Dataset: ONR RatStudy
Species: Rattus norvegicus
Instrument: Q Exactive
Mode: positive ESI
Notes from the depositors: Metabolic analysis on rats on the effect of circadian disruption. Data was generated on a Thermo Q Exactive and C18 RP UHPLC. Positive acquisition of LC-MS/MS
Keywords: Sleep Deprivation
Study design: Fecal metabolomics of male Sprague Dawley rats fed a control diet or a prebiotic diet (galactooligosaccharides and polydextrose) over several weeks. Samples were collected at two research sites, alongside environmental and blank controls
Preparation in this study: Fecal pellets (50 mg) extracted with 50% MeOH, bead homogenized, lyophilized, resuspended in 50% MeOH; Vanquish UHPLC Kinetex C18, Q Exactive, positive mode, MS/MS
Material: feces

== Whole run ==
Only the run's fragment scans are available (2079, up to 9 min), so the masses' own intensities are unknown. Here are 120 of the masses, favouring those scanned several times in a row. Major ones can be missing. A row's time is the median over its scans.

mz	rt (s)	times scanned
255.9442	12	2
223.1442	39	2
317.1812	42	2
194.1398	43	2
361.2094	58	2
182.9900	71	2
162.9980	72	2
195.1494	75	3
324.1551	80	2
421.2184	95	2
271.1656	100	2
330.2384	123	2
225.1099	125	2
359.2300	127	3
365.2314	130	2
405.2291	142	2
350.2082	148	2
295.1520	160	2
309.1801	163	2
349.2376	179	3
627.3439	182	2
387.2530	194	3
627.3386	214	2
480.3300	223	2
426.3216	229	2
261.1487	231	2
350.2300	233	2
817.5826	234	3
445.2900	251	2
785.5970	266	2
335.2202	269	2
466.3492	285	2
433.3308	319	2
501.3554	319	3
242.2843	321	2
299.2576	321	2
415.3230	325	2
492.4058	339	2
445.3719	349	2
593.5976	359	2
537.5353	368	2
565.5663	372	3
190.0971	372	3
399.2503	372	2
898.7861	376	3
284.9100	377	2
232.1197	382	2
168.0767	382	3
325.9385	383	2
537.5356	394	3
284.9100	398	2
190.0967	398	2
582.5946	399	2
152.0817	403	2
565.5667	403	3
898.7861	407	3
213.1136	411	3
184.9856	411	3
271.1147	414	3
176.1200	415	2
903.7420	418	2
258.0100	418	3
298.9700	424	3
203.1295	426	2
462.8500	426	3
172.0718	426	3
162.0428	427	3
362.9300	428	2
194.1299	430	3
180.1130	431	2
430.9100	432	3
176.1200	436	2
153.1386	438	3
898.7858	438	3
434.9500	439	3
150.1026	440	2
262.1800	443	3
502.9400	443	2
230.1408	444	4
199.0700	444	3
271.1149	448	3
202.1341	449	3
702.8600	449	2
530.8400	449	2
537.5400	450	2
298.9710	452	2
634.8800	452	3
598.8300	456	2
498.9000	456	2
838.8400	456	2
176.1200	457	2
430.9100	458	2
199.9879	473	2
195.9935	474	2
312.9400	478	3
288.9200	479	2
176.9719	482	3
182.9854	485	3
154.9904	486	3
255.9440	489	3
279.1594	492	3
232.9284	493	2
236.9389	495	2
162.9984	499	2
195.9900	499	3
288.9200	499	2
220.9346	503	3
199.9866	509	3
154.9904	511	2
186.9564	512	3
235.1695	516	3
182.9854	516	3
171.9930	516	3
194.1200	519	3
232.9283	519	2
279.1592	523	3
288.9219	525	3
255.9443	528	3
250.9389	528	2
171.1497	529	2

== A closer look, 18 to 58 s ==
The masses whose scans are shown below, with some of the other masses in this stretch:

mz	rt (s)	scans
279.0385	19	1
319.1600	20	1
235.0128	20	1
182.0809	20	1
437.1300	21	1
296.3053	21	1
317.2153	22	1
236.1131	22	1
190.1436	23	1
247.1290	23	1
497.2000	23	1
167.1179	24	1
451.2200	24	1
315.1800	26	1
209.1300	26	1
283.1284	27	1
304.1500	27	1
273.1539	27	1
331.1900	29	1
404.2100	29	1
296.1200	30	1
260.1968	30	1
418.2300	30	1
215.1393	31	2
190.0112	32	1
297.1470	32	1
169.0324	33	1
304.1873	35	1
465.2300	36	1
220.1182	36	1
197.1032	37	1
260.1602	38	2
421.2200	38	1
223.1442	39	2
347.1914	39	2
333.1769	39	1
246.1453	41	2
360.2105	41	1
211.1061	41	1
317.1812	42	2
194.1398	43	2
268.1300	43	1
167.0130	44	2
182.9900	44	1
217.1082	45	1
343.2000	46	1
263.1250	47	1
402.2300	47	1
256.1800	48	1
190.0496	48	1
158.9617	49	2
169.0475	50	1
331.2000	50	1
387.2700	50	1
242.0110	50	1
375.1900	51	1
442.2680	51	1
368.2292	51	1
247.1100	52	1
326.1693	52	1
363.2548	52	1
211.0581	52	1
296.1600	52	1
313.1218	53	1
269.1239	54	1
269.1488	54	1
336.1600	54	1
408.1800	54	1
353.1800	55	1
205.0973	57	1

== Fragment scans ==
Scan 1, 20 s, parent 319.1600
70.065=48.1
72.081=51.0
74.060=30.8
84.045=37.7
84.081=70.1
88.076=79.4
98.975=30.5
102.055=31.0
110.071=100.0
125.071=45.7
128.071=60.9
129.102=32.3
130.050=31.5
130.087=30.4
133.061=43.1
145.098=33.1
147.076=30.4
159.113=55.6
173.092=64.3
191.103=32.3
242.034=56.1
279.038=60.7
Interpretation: Fragments with one fitting formula: 147.076 C5H11N2O3+, 130.050 C5H8NO3+, 102.055 C4H8NO2+, 88.076 C4H10NO+, 84.081 C5H10N+, 84.045 C4H6NO+, 74.060 C3H8NO+, 72.081 C4H10N+, 70.065 C4H8N+. Formula: undetermined. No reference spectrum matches.

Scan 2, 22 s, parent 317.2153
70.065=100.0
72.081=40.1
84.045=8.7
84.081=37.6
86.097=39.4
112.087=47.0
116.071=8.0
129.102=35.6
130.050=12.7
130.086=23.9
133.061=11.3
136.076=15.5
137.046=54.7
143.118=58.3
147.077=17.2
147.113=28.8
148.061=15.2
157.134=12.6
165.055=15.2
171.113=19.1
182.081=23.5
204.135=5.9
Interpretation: Fragments with one fitting formula: 147.113 C6H15N2O2+, 116.071 C5H10NO2+, 86.097 C5H12N+, 84.081 C5H10N+, 84.045 C4H6NO+, 72.081 C4H10N+, 70.065 C4H8N+. Formula: undetermined. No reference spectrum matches.

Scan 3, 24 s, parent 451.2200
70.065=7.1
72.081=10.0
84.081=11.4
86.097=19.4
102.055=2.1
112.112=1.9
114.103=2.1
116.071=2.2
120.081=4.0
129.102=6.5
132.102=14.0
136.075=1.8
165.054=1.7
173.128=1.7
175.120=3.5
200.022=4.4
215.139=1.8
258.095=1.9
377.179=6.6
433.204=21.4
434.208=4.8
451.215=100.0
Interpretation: Fragments with one fitting formula: 120.081 C8H10N+, 116.071 C5H10NO2+, 112.112 C7H14N+, 102.055 C4H8NO2+, 86.097 C5H12N+, 84.081 C5H10N+, 72.081 C4H10N+, 70.065 C4H8N+. Formula: undetermined. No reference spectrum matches.

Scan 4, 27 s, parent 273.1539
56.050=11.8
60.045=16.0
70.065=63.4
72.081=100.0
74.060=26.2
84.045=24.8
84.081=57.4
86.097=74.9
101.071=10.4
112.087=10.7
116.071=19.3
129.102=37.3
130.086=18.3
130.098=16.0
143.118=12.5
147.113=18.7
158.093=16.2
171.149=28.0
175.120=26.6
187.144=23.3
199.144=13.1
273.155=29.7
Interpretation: Tentative composition C11H21N4O4+. (p = 0.66).
Peak formulas, by exact mass: 273.155: C11H21N4O4+ (precursor); 199.144: C10H19N2O2+ loss of CH2N2O2; 187.144: C9H19N2O2+ loss of C2H2N2O2; 175.120: C6H15N4O2+ loss of C5H6O2; 171.149: C9H19N2O+; 158.093: C6H12N3O2+; 147.113: C6H15N2O2+; 143.118: C7H15N2O+; 130.098: C5H12N3O+; 130.086: C6H12NO2+; 129.102: C6H13N2O+; 116.071: C5H10NO2+; 112.087: C5H10N3+; 101.071: C4H9N2O+; 86.097: C5H12N+; 84.081: C5H10N+; 84.045: C4H6NO+; 74.060: C3H8NO+; 72.081: C4H10N+; 70.065: C4H8N+; 60.045: C2H6NO+; 56.050: C3H6N+

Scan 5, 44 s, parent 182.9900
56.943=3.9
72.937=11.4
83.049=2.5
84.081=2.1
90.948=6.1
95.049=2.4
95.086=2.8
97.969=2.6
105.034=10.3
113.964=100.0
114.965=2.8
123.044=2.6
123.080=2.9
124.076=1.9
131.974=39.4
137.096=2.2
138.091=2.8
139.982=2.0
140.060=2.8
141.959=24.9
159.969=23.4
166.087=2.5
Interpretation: Likely inorganic or metal-containing ion. (p = 0.80)

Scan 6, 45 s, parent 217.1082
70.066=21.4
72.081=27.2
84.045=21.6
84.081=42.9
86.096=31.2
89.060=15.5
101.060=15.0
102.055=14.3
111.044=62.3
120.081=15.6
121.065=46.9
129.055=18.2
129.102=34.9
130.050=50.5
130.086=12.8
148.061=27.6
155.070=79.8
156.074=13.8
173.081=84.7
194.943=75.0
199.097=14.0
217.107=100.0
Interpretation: Precursor loses H2O to 199.097. Fragments with one fitting formula: 120.081 C8H10N+, 89.060 C4H9O2+, 86.096 C5H12N+, 84.081 C5H10N+, 84.045 C4H6NO+, 72.081 C4H10N+, 70.066 C4H8N+. Formula: undetermined. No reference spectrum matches.

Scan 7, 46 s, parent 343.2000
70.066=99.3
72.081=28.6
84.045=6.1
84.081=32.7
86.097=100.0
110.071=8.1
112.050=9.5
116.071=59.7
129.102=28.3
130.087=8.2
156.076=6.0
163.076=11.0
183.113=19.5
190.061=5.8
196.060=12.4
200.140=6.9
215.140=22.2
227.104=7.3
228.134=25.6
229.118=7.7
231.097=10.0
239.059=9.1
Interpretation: Tentatively Leu-Asn-Pro, CC(C)CC(N)C(=O)NC(CC(N)=O)C(=O)N1CCCC1C(=O)O or a related isomer (C15H26N4O5, [M+H]+). (p = 0.51).
Peak formulas, by exact mass: 231.097: C9H15N2O5+; 229.118: C10H17N2O4+; 228.134: C10H18N3O3+; 227.104: C10H15N2O4+; 215.140: C10H19N2O3+; 200.140: C9H18N3O2+; 183.113: C9H15N2O2+; 163.076: C10H11O2+; 156.076: C6H10N3O2+; 130.087: C6H12NO2+; 129.102: C6H13N2O+; 116.071: C5H10NO2+; 112.050: C4H6N3O+; 110.071: C5H8N3+; 86.097: C5H12N+; 84.081: C5H10N+; 84.045: C4H6NO+; 72.081: C4H10N+; 70.066: C4H8N+
Chance of each structure for C15H26N4O5 [M+H]+: Leu-Asn-Pro, CC(C)CC(N)C(=O)NC(CC(N)=O)C(=O)N1CCCC1C(=O)O: 10%; Ile-Asn-Pro, CCC(C)C(N)C(=O)NC(CC(N)=O)C(=O)N1CCCC1C(=O)O: 3%; other: 87%

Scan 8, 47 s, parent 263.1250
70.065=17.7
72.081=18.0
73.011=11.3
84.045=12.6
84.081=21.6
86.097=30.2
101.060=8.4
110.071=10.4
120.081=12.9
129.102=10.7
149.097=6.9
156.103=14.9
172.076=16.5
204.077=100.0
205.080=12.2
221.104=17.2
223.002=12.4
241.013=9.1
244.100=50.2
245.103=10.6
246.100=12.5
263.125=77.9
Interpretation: Precursor loses NH3 to 246.100. Fragments with one fitting formula: 156.103 C8H14NO2+, 149.097 C10H13O+, 120.081 C8H10N+, 86.097 C5H12N+, 84.081 C5H10N+, 84.045 C4H6NO+, 72.081 C4H10N+, 70.065 C4H8N+. Formula: undetermined. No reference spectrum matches.

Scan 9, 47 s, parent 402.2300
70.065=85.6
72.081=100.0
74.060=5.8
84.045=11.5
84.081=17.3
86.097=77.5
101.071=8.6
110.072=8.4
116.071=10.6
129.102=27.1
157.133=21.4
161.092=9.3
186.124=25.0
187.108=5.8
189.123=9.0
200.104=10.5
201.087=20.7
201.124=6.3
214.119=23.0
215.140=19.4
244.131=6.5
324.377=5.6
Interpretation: Fragments with one fitting formula: 161.092 C6H13N2O3+, 116.071 C5H10NO2+, 101.071 C4H9N2O+, 86.097 C5H12N+, 84.081 C5H10N+, 84.045 C4H6NO+, 74.060 C3H8NO+, 72.081 C4H10N+, 70.065 C4H8N+. Formula: undetermined. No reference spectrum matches.

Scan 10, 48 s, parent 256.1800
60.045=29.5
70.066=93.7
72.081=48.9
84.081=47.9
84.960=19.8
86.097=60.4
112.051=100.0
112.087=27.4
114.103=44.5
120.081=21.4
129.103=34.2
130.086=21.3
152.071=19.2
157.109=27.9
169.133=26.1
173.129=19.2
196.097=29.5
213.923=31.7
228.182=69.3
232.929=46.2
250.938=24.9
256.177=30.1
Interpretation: Fragments with one fitting formula: 120.081 C8H10N+, 86.097 C5H12N+, 84.081 C5H10N+, 72.081 C4H10N+, 70.066 C4H8N+. Formula: undetermined. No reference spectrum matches.

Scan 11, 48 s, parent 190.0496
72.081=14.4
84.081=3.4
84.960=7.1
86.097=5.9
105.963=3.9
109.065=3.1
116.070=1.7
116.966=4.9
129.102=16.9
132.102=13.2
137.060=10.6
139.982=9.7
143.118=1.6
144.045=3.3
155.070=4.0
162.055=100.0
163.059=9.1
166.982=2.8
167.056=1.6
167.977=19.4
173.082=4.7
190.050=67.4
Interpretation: Likely formula C10H7NO3 ([M+H]+, ion C10H8NO3+). (p = 0.90).
Peak formulas, by exact mass: 190.050: C10H8NO3+ (precursor); 162.055: C9H8NO2+ loss of CO
Chance of each structure for C10H7NO3 [M+H]+: Kynurenic acid, O=C(O)c1cc(=O)c2ccccc2[nH]1: 10%; 8-hydroxy-2-quinolinecarboxylic acid, O=C(O)c1ccc2cccc(O)c2n1: 6%; 8-hydroxy-2-methylquinoline-5,6-dione, Cc1ccc2c(n1)C(O)=CC(=O)C2=O: 3%; other: 81%

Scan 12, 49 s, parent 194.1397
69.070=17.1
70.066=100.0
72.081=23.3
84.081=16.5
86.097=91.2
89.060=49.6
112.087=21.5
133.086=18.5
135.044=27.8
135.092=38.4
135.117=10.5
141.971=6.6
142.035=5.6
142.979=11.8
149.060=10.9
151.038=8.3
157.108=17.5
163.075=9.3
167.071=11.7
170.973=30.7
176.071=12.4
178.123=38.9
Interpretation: Likely formula C9H15N5 ([M+H]+, ion C9H16N5+). This scan alone may not settle the call. (p = 0.82).
Peak formulas, by exact mass: 178.123: C9H14N4+•; 135.092: C8H11N2+ loss of CH5N3; 112.087: C5H10N3+ loss of C4H6N2; 86.097: C5H12N+; 84.081: C5H10N+; 72.081: C4H10N+; 70.066: C4H8N+; 69.070: C5H9+

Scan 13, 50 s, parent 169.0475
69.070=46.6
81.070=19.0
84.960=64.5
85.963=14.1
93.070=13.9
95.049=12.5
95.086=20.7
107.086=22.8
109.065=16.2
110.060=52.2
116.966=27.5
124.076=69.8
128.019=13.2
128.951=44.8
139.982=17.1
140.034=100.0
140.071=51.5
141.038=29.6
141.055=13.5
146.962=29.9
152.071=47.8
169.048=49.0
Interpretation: Tentative composition C6H10NaO4+. The call may need more than this one scan. Much of the strong signal is not assigned to this ion.

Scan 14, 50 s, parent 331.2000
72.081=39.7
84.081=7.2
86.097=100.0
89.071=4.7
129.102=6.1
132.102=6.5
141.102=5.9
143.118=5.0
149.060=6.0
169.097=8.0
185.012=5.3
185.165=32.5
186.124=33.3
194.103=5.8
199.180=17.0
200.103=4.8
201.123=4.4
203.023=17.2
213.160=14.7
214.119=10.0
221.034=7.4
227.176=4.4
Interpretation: Tentatively Asn-Val-Val, CC(C)C(NC(=O)C(NC(=O)C(N)CC(N)=O)C(C)C)C(=O)O or a related isomer (C14H26N4O5, [M+H]+). (p = 0.52). Class: Polypeptides.
Peak formulas, by exact mass: 227.176: C12H23N2O2+; 214.119: C9H16N3O3+; 213.160: C11H21N2O2+; 201.123: C9H17N2O3+; 200.103: C8H14N3O3+; 199.180: C11H23N2O+; 194.103: C7H16NO5+; 186.124: C8H16N3O2+; 185.165: C10H21N2O+; 169.097: C8H13N2O2+; 149.060: C9H9O2+; 143.118: C7H15N2O+; 141.102: C7H13N2O+; 132.102: C6H14NO2+; 129.102: C6H13N2O+; 89.071: C3H9N2O+; 86.097: C5H12N+; 84.081: C5H10N+; 72.081: C4H10N+
Chance of each structure for C14H26N4O5 [M+H]+: Asn-Val-Val, CC(C)C(NC(=O)C(NC(=O)C(N)CC(N)=O)C(C)C)C(=O)O: 37%; other: 63%

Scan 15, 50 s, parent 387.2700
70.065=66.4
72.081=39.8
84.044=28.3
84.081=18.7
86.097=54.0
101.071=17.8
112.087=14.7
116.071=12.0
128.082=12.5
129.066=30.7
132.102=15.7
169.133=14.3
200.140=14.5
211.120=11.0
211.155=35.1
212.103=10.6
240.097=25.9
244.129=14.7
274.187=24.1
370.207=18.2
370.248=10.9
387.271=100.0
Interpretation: Tentatively isoleucylvalylarginine, CCC(C)C(N)C(=O)NC(C(=O)NC(CCCN=C(N)N)C(=O)O)C(C)C or a related isomer (C17H34N6O4, [M+H]+). (p = 0.51). Class: Polypeptides.
Peak formulas, by exact mass: 387.271: C17H35N6O4+ (precursor); 274.187: C11H24N5O3+; 244.129: C10H18N3O4+; 212.103: C9H14N3O3+; 211.155: C10H19N4O+; 200.140: C9H18N3O2+; 169.133: C9H17N2O+; 132.102: C6H14NO2+; 129.066: C5H9N2O2+; 128.082: C5H10N3O+; 116.071: C5H10NO2+; 112.087: C5H10N3+; 101.071: C4H9N2O+; 86.097: C5H12N+; 84.081: C5H10N+; 84.044: C4H6NO+; 72.081: C4H10N+; 70.065: C4H8N+

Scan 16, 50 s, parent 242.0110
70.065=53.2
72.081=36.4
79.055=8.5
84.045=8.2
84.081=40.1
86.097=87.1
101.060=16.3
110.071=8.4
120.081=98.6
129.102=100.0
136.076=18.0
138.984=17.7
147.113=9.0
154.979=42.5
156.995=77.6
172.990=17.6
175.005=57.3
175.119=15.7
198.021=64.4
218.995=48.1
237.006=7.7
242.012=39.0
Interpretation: Precursor loses CO2 to 198.021. Fragments with one fitting formula: 84.045 C4H6NO+, 79.055 C6H7+. Formula: undetermined. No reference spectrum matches.

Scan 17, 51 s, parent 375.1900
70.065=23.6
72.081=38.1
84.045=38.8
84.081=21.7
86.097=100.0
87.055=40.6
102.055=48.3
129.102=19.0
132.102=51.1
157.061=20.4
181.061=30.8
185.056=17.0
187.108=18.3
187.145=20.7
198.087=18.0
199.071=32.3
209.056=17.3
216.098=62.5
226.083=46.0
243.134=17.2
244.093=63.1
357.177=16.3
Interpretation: Tentatively Asn-Glu-Ile, CCC(C)C(NC(=O)C(CCC(=O)O)NC(=O)C(N)CC(N)=O)C(=O)O or a related isomer (C15H26N4O7, [M+H]+). (p = 0.52). Class: Polypeptides.
Peak formulas, by exact mass: 357.177: C15H25N4O6+ loss of H2O; 244.093: C9H14N3O5+; 243.134: C11H19N2O4+; 226.083: C9H12N3O4+; 216.098: C8H14N3O4+; 199.071: C8H11N2O4+; 198.087: C8H12N3O3+; 187.145: C9H19N2O2+; 187.108: C8H15N2O3+; 185.056: C7H9N2O4+; 181.061: C8H9N2O3+; 157.061: C6H9N2O3+; 132.102: C6H14NO2+; 129.102: C6H13N2O+; 102.055: C4H8NO2+; 87.055: C3H7N2O+; 86.097: C5H12N+; 84.081: C5H10N+; 84.045: C4H6NO+; 72.081: C4H10N+; 70.065: C4H8N+
Chance of each structure for C15H26N4O7 [M+H]+: Asn-Glu-Ile, CCC(C)C(NC(=O)C(CCC(=O)O)NC(=O)C(N)CC(N)=O)C(=O)O: 34%; Asn-Glu-Leu, CC(C)CC(NC(=O)C(CCC(=O)O)NC(=O)C(N)CC(N)=O)C(=O)O: 3%; other: 63%

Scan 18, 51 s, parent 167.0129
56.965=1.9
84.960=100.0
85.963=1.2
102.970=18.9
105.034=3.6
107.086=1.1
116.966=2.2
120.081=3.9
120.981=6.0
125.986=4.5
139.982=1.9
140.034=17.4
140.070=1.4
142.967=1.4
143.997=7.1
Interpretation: Probably not a sample metabolite as such: calcium adduct ion, CaC5H7N2O2+. (p = 0.86)

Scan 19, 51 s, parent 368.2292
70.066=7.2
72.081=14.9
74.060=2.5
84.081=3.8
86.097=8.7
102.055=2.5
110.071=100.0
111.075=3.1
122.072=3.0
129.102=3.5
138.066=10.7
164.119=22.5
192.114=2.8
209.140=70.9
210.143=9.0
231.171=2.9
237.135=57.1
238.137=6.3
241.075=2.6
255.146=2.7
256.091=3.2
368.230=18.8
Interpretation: Likely formula C17H29N5O4 ([M+H]+, ion C17H30N5O4+). (p = 0.98).
Peak formulas, by exact mass: 368.230: C17H30N5O4+ (precursor); 237.135: C11H17N4O2+; 209.140: C10H17N4O+; 164.119: C9H14N3+; 138.066: C6H8N3O+; 110.071: C5H8N3+; 86.097: C5H12N+; 72.081: C4H10N+; 70.066: C4H8N+
Chance of each structure for C17H29N5O4 [M+H]+: CCC(C)C(NC(=O)C(NC(=O)C(N)Cc1cnc[nH]1)C(C)C)C(=O)O: 17%; CC(C)CC(NC(=O)C(NC(=O)C(N)Cc1cnc[nH]1)C(C)C)C(=O)O: 6%; other: 77%

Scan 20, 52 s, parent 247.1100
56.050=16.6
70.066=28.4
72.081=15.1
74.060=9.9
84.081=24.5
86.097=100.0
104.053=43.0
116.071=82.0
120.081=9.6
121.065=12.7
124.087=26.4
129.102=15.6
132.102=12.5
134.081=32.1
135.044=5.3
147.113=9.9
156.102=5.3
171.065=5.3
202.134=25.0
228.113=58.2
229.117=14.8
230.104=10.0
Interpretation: Tentatively Methionylproline, CSCCC(N)C(=O)N1CCCC1C(=O)O or a related isomer (C10H18N2O3S, [M+H]+). (p = 0.63). Class: Carboxylic acids and derivatives.
Peak formulas, by exact mass: 156.102: C8H14NO2+ loss of C2H5NOS; 147.113: C6H15N2O2+ loss of C4H4OS; 135.044: C8H7O2+; 134.081: C5H12NO3+; 132.102: C6H14NO2+; 129.102: C6H13N2O+; 121.065: C8H9O+; 120.081: C8H10N+; 116.071: C5H10NO2+; 104.053: C4H10NS+; 86.097: C5H12N+; 84.081: C5H10N+; 74.060: C3H8NO+; 72.081: C4H10N+; 70.066: C4H8N+; 56.050: C3H6N+

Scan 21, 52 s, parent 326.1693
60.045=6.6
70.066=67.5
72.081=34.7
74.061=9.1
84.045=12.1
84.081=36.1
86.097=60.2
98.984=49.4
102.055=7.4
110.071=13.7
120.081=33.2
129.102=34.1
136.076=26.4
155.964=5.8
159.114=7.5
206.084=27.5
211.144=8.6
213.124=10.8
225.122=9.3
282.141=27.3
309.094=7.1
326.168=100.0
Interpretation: Tentative composition C13H25N3NaO5+. (p = 0.80).
Peak formulas, by exact mass: 326.168: C13H25N3NaO5+ (precursor); 225.122: C9H18N2NaO3+; 213.124: C10H17N2O3+; 211.144: C11H19N2O2+; 136.076: C8H10NO+; 129.102: C6H13N2O+; 120.081: C8H10N+; 110.071: C5H8N3+; 102.055: C4H8NO2+; 86.097: C5H12N+; 84.081: C5H10N+; 84.045: C4H6NO+; 74.061: C3H8NO+; 72.081: C4H10N+; 70.066: C4H8N+; 60.045: C2H6NO+

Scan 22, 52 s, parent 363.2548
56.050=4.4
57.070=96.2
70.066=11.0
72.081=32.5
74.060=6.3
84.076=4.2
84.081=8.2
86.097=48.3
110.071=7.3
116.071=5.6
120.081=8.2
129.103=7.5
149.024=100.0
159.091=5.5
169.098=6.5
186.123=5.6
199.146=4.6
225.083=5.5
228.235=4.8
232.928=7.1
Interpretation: Fragments with one fitting formula: 159.091 C10H11N2+, 129.103 C6H13N2O+, 120.081 C8H10N+, 116.071 C5H10NO2+, 86.097 C5H12N+, 84.081 C5H10N+, 74.060 C3H8NO+, 72.081 C4H10N+, 70.066 C4H8N+, 57.070 C4H9+. Formula: undetermined. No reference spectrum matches.

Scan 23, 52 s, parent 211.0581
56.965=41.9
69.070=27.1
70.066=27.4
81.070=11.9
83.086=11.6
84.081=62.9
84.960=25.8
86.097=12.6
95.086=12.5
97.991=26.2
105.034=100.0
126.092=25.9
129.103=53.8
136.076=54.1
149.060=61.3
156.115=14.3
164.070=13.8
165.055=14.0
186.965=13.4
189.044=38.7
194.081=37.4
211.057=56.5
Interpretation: Fragments with one fitting formula: 83.086 C6H11+, 81.070 C6H9+, 69.070 C5H9+. Formula: undetermined. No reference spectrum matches.

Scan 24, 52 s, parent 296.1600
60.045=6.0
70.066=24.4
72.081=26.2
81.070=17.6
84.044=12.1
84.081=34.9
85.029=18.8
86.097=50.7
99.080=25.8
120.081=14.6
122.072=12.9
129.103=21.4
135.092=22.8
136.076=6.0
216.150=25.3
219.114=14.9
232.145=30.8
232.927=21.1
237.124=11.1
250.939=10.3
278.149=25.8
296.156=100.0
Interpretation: Precursor loses H2O to 278.149, CH2O2 + H2O to 232.145. Candidate ion formulas, none certain: C14H22N3O4+ 0.89. Top candidate: [M+H]+ of C14H21N3O4. Assuming C14H22N3O4+: assigned ions: 278.149 C14H20N3O3+, 237.124 C12H17N2O3+, 232.145 C13H18N3O+, 219.114 C12H15N2O2+, 216.150 C13H18N3+, 136.076 C8H10NO+, 135.092 C8H11N2+, 129.103 C6H13N2O+, 122.072 C6H8N3+, 120.081 C8H10N+, 99.080 C6H11O+, 86.097 C5H12N+, 85.029 C4H5O2+, 84.081 C5H10N+, 84.044 C4H6NO+, 81.070 C6H9+, 72.081 C4H10N+, 70.066 C4H8N+, 60.045 C2H6NO+. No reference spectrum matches.

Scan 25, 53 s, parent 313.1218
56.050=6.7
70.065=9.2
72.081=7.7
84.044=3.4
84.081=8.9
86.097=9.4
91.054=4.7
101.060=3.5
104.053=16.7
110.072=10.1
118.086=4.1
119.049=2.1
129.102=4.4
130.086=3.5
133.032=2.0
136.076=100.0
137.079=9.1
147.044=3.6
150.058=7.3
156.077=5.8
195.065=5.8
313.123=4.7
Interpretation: [M+H]+ of C14H20N2O4S; probably Methionyl-tyrosine, CSCCC(N)C(=O)NC(Cc1ccc(O)cc1)C(=O)O or a near isomer. (p = 0.71). Class: Carboxylic acids and derivatives.
Peak formulas, by exact mass: 313.123: C14H21N2O4S+ (precursor); 195.065: C10H11O4+; 150.058: C5H12NO2S+; 136.076: C8H10NO+; 129.102: C6H13N2O+; 118.086: C5H12NO2+; 104.053: C4H10NS+; 91.054: C7H7+; 86.097: C5H12N+; 84.081: C5H10N+; 72.081: C4H10N+; 70.065: C4H8N+; 56.050: C3H6N+

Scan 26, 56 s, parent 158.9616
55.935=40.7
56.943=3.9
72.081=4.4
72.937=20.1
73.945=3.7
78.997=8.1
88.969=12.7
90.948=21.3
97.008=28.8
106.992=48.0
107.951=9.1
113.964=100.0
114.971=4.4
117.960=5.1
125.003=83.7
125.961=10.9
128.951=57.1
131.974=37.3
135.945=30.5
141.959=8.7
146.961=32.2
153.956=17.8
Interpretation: Likely salt cluster ion. (p = 0.80)

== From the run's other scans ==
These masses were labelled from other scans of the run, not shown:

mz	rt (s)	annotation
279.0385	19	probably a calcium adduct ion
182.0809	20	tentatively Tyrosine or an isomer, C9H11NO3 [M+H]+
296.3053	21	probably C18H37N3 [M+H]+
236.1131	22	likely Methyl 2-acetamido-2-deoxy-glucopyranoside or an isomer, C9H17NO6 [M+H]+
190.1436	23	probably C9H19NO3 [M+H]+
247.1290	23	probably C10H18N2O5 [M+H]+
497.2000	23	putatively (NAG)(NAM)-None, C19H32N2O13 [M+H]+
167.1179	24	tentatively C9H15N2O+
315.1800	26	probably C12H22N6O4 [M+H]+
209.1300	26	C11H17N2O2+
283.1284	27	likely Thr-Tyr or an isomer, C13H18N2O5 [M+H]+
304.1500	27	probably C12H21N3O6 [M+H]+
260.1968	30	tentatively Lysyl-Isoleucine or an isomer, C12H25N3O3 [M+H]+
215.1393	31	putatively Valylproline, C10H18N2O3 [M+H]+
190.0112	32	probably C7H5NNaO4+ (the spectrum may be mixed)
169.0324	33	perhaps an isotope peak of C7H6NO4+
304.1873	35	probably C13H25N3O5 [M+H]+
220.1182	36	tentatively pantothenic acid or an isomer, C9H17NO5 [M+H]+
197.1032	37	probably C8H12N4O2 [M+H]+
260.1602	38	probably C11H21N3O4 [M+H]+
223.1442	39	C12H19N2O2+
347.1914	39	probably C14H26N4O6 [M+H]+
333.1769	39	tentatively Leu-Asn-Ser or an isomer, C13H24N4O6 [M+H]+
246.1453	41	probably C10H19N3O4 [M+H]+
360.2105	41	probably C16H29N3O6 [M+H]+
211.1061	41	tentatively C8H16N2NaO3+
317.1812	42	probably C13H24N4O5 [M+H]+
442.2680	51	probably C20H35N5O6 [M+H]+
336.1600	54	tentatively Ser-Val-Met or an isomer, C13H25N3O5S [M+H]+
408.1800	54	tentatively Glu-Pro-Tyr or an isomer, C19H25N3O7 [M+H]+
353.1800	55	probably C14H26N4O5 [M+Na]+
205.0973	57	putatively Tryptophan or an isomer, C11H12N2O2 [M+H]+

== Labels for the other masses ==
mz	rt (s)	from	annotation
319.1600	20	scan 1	unlabelled
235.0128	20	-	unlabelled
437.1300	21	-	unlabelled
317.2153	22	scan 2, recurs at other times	unlabelled (perhaps background, or a peak's tail)
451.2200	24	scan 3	unlabelled
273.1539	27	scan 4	tentatively C11H21N4O4+
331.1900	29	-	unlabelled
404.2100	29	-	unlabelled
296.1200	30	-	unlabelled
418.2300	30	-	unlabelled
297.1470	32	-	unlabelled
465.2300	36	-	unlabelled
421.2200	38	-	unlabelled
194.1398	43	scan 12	probably C9H15N5 [M+H]+
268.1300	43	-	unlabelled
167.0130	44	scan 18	probably a calcium adduct ion
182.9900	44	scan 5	probably an inorganic or metal-containing ion
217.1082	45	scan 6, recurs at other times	unlabelled (perhaps background, or a peak's tail)
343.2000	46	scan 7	tentatively Leu-Asn-Pro or an isomer, C15H26N4O5 [M+H]+
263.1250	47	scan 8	unlabelled
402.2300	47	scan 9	unlabelled
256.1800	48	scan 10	unlabelled
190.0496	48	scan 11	probably C10H7NO3 [M+H]+
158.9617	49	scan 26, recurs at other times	probably a salt cluster ion (perhaps background, or a peak's tail)
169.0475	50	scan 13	tentatively C6H10NaO4+ (the spectrum may be mixed)
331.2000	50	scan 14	tentatively Asn-Val-Val or an isomer, C14H26N4O5 [M+H]+
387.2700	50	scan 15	tentatively isoleucylvalylarginine or an isomer, C17H34N6O4 [M+H]+
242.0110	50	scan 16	unlabelled
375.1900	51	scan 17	tentatively Asn-Glu-Ile or an isomer, C15H26N4O7 [M+H]+
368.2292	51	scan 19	probably C17H29N5O4 [M+H]+
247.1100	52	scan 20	tentatively Methionylproline or an isomer, C10H18N2O3S [M+H]+
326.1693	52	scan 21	tentatively C13H25N3NaO5+
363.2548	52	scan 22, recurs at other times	unlabelled (perhaps background, or a peak's tail)
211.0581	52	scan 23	unlabelled
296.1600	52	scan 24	unlabelled
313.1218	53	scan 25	likely Methionyl-tyrosine or an isomer, C14H20N2O4S [M+H]+
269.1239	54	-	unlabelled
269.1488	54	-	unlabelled